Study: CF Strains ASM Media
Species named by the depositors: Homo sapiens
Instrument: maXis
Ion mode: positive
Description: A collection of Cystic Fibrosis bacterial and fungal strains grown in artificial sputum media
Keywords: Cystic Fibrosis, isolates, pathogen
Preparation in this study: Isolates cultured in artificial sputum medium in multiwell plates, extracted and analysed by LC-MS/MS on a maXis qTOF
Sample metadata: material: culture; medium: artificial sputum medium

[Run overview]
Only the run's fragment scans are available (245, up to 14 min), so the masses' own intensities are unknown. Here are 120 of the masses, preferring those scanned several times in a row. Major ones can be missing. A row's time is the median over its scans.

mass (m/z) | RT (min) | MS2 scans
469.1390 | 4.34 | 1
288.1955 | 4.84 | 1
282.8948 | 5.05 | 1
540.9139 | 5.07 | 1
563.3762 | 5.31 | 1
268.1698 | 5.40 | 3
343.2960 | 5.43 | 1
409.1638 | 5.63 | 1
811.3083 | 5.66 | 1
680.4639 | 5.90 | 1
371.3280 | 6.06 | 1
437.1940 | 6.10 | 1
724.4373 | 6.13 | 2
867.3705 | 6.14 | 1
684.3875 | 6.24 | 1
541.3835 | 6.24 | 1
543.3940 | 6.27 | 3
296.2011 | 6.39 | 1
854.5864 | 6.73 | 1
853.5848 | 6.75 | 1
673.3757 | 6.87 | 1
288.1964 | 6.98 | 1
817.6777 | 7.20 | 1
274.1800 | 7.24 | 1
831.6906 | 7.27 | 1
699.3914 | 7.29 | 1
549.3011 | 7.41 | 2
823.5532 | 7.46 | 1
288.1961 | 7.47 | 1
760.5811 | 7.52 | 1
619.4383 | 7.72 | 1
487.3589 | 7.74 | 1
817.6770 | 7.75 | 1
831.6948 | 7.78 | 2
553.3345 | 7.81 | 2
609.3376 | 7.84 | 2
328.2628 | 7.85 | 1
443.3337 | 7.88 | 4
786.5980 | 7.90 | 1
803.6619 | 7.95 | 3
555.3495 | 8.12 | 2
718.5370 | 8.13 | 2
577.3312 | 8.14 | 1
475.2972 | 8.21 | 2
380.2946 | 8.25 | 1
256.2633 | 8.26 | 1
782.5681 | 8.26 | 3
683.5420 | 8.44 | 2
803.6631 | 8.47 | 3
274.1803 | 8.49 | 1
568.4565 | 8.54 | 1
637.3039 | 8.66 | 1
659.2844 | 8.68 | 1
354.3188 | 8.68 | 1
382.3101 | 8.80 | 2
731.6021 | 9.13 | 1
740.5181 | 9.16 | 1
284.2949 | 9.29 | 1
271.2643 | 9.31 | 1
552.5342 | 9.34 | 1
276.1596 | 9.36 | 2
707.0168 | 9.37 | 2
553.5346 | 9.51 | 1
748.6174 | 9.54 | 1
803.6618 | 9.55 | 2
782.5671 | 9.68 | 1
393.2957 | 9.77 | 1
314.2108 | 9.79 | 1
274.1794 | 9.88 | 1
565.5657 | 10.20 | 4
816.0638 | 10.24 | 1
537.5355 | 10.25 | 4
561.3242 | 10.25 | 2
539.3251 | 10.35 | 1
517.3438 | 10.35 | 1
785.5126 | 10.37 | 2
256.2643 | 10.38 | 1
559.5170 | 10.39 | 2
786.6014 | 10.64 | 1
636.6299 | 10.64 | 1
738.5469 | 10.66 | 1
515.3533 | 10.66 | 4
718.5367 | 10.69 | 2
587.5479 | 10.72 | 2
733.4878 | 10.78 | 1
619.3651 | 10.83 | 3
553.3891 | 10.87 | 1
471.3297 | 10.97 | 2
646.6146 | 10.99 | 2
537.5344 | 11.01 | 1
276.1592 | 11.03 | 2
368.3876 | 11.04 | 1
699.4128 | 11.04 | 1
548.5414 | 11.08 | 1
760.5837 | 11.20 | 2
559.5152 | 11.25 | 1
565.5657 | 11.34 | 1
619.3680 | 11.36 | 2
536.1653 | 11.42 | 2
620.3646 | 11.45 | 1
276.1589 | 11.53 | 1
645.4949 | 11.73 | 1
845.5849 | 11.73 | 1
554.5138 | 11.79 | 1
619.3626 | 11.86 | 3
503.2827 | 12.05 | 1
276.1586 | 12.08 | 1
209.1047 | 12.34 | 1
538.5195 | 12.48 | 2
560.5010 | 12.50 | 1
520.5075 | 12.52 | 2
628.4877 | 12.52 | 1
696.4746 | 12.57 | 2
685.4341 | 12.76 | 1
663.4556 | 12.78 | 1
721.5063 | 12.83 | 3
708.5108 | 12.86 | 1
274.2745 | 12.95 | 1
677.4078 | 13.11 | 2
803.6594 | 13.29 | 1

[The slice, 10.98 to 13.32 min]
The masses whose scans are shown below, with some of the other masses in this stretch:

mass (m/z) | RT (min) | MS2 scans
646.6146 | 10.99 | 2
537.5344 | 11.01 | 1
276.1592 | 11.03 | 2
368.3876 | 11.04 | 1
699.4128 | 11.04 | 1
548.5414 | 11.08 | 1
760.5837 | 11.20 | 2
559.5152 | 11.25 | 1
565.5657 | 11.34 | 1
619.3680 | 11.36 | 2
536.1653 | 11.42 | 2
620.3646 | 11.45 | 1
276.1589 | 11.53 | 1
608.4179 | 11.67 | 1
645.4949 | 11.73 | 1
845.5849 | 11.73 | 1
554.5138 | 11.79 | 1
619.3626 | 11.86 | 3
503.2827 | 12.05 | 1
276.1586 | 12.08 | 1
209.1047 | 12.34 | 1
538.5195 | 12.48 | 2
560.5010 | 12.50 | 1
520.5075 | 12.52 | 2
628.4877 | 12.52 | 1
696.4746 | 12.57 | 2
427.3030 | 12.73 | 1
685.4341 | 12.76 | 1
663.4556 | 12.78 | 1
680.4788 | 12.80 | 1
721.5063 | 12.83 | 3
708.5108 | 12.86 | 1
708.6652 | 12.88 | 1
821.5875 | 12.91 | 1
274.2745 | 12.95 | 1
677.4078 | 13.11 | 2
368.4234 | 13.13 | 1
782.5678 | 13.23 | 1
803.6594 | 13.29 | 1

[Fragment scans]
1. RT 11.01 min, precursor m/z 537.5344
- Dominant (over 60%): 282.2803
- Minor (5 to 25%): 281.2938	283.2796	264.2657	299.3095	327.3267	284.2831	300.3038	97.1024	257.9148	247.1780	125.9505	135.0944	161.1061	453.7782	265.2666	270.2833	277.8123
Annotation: Ion formula probably C34H69N2O2+. A better scan would help confirm this.
Possible structures for C34H68N2O2 [M+H]+ (probability): N-[2-(hexadecanoylamino)ethyl]hexadecanamide, CCCCCCCCCCCCCCCC(=O)NCCNC(=O)CCCCCCCCCCCCCCC, p=27% | something else, p=73%
Annotated peaks: m/z 327.3267 C21H43O2+ | m/z 282.2803 C18H36NO+ | m/z 281.2938 C18H37N2+ | m/z 97.1024 C7H13+

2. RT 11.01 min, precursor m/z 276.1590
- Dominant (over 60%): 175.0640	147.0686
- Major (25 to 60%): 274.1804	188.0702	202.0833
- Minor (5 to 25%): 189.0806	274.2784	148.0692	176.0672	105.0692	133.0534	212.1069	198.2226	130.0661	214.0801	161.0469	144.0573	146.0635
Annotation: Ion C16H22NO3+, likely [M+H]+ of C16H21NO3; structure open.
Annotated peaks: m/z 212.1069 C14H14NO+ | m/z 188.0702 C11H10NO2+ (C5H12O lost) | m/z 130.0661 C9H8N+ | m/z 105.0692 C8H9+

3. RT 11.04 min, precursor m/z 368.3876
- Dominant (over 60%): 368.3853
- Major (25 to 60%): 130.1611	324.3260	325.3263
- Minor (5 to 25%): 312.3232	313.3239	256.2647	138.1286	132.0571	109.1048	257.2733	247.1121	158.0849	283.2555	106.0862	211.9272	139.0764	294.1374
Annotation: Ion formula probably C24H50NO+. A better scan would help confirm this.

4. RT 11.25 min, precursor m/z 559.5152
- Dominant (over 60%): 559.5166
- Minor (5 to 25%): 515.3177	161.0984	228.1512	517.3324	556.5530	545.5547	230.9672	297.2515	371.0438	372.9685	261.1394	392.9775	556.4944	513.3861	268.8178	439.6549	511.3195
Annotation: Ion formula probably C34H68N2NaO2+. Another ion of the same compound would help confirm this.

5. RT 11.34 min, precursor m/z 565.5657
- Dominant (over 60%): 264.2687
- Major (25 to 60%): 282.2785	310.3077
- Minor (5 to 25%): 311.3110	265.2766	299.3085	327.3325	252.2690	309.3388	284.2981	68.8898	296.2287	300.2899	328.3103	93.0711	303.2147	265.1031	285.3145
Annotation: Tentatively N-[2-(hexadecanoylamino)ethyl]octadecanamide, CCCCCCCCCCCCCCCCCC(=O)NCCNC(=O)CCCCCCCCCCCCCCC or a related isomer (C36H72N2O2, [M+H]+). A better scan would help confirm this.
Annotated peaks: m/z 300.2899 C18H38NO2+ | m/z 285.3145 C19H41O+ | m/z 282.2785 C18H36NO+ | m/z 264.2687 C18H34N+ | m/z 252.2690 C17H34N+ | m/z 93.0711 C7H9+

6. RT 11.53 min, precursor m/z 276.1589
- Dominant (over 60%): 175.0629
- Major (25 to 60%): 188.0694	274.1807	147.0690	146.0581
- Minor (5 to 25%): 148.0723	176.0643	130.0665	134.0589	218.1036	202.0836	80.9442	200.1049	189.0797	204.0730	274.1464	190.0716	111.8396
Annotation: Ion C16H22NO3+, likely [M+H]+ of C16H21NO3; structure open. Much of the strong signal is not assigned to this ion.

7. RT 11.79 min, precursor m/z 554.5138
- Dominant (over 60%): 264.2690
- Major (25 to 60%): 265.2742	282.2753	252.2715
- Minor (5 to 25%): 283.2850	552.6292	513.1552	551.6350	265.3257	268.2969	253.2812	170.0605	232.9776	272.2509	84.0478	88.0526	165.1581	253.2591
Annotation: Ion C34H68NO4+, likely [M+H]+ of C34H67NO4; structure open.

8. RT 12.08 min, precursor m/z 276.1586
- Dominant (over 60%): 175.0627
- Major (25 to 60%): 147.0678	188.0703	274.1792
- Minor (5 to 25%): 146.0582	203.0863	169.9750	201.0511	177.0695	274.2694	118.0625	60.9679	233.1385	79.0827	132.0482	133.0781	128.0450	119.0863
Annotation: Ion C16H22NO3+, likely [M+H]+ of C16H21NO3; structure open.

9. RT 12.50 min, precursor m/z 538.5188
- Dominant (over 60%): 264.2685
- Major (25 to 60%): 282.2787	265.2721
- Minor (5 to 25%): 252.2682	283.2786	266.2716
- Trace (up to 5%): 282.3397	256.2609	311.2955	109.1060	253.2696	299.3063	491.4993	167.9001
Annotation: Cer 18:1;O2/16:0, C34H67NO3, [M+H]+; ceramide by its class-specific fragments.
Annotated peaks: m/z 282.2787 C18H36NO+ | m/z 264.2685 C18H34N+ | m/z 252.2682 C17H34N+

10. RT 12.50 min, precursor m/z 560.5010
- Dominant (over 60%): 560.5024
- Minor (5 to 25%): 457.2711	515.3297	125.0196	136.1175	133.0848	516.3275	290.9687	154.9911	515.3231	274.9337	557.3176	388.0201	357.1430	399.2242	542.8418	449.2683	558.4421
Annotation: Appears at about the same time as scan 9, and together they fit one molecule, C34H67NO3, as [M+H]+ there and [M+Na]+ here. That would make the ion C34H67NNaO3+.

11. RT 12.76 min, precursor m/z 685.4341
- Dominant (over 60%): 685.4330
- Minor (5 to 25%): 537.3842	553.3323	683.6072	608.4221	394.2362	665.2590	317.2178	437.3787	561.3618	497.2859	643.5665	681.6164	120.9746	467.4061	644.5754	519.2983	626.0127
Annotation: Ion formula probably C42H63NaO4P+. Another ion of the same compound would help confirm this.

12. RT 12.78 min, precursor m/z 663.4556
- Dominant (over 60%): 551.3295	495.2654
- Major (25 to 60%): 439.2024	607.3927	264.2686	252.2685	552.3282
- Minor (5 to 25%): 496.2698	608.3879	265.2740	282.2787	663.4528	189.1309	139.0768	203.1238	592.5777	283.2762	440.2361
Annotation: Ion C42H64O4P+, likely [M+H]+ of C42H63O4P; structure open. Much of the strong signal is not assigned to this ion.

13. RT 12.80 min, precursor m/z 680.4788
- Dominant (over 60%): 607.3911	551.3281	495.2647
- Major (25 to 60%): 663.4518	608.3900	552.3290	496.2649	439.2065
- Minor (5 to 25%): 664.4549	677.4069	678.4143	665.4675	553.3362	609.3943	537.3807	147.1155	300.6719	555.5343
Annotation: Comes out with scan 12, and the two masses fit one molecule, C42H63O4P, as [M+H]+ there and [M+NH4]+ here. So this ion is probably C42H67NO4P+.
Annotated peaks: m/z 664.4549 C41H63NO4P+ (CH4 lost) | m/z 663.4518 C42H64O4P+ (NH3 lost) | m/z 608.3900 C37H55NO4P+ (C5H12 lost) | m/z 607.3911 C38H56O4P+ (C4H11N lost) | m/z 551.3281 C34H48O4P+ | m/z 496.2649 C29H39NO4P+ | m/z 495.2647 C30H40O4P+ | m/z 439.2065 C26H32O4P+ | m/z 147.1155 C11H15+

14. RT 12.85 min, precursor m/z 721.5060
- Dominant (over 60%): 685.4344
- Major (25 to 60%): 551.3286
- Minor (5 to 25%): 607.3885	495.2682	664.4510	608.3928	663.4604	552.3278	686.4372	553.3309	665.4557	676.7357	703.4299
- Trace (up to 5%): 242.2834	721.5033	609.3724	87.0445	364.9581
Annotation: Ion formula probably C44H70N2O4P+. Another ion of the same compound would help confirm this.

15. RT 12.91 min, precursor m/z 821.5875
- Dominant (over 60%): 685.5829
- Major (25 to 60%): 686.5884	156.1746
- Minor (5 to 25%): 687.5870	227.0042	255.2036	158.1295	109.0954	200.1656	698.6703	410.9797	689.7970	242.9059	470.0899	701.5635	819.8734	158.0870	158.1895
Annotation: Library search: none. No formula scored well. Low-mass fragments fit 158.1895 C10H24N+, 156.1746 C10H22N+.

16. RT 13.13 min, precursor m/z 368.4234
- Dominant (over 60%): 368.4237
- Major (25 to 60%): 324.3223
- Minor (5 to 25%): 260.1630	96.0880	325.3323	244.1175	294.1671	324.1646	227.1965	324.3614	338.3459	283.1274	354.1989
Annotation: Ion formula probably C25H54N+. A better scan would help confirm this.

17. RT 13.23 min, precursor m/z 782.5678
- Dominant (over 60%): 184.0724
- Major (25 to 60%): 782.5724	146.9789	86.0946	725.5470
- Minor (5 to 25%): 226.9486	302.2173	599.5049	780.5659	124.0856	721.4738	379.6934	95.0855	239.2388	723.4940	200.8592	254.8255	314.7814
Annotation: Likely the lipid PC 36:4 (C44H80NO8P, [M+H]+). Much of the strong signal is not assigned to this ion.

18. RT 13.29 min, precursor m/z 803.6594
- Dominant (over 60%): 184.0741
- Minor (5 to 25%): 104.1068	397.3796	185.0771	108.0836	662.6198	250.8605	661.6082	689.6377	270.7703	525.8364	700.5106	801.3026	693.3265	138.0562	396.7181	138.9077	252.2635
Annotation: Ion C45H92N2O7P+, likely [M+H]+ of C45H91N2O7P; structure open. A better scan would help confirm this.
Annotated peaks: m/z 662.6198 C39H85NO4P+ | m/z 184.0741 C5H15NO4P+ | m/z 138.0562 C7H8NO2+ | m/z 104.1068 C5H14NO+

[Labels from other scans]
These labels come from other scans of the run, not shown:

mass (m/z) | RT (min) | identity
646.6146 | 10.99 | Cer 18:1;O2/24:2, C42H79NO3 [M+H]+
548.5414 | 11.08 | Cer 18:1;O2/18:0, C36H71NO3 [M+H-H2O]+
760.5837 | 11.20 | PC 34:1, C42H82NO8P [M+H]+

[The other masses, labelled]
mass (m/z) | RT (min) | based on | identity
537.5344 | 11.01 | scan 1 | tentatively C34H69N2O2+
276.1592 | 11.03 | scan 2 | probably C16H21NO3 [M+H]+
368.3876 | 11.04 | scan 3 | tentatively C24H50NO+
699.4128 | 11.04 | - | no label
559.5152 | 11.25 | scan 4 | tentatively C34H68N2NaO2+
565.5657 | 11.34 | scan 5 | tentatively N-[2-(hexadecanoylamino)ethyl]octadecanamide or an isomer, C36H72N2O2 [M+H]+, usually a lab contaminant
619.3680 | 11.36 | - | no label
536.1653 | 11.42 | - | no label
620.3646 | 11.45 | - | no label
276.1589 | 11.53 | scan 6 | probably C16H21NO3 [M+H]+ (the spectrum may be mixed)
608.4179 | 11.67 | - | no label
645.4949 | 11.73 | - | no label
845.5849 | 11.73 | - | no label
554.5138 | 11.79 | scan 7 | probably C34H67NO4 [M+H]+
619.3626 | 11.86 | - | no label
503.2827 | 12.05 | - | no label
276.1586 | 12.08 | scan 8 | probably C16H21NO3 [M+H]+
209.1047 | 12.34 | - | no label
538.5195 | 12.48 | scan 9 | Cer 18:1;O2/16:0, C34H67NO3 [M+H]+
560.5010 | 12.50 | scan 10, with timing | probably [M+Na]+ of the molecule that gives 538.5195 (Cer 18:1;O2/16:0)
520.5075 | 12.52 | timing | probably [M+H-H2O]+ of the molecule that gives 538.5195 (Cer 18:1;O2/16:0)
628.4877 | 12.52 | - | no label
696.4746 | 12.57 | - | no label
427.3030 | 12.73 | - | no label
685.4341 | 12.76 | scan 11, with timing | probably [M+Na]+ of the molecule that gives 663.4556 (C42H63O4P)
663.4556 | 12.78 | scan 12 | probably C42H63O4P [M+H]+ (the spectrum may be mixed)
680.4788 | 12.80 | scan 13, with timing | probably [M+NH4]+ of the molecule that gives 663.4556 (C42H63O4P)
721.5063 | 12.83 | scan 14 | tentatively C44H70N2O4P+
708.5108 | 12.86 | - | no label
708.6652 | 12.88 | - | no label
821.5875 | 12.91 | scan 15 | no label
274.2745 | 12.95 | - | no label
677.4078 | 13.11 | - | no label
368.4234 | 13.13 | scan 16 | tentatively C25H54N+
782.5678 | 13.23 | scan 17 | likely PC 36:4, C44H80NO8P [M+H]+ (the spectrum may be mixed)
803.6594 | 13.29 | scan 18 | probably C45H91N2O7P [M+H]+

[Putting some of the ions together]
- At 12.48 min, 3 masses probably come from one molecule, Cer 18:1;O2/16:0 (C34H67NO3): 538.5195 [M+H]+, 560.5010 [M+Na]+ and 520.5075 [M+H-H2O]+.
- At 12.78 min, 3 masses probably come from one molecule, C42H63O4P: 663.4556 [M+H]+, 685.4341 [M+Na]+ and 680.4788 [M+NH4]+.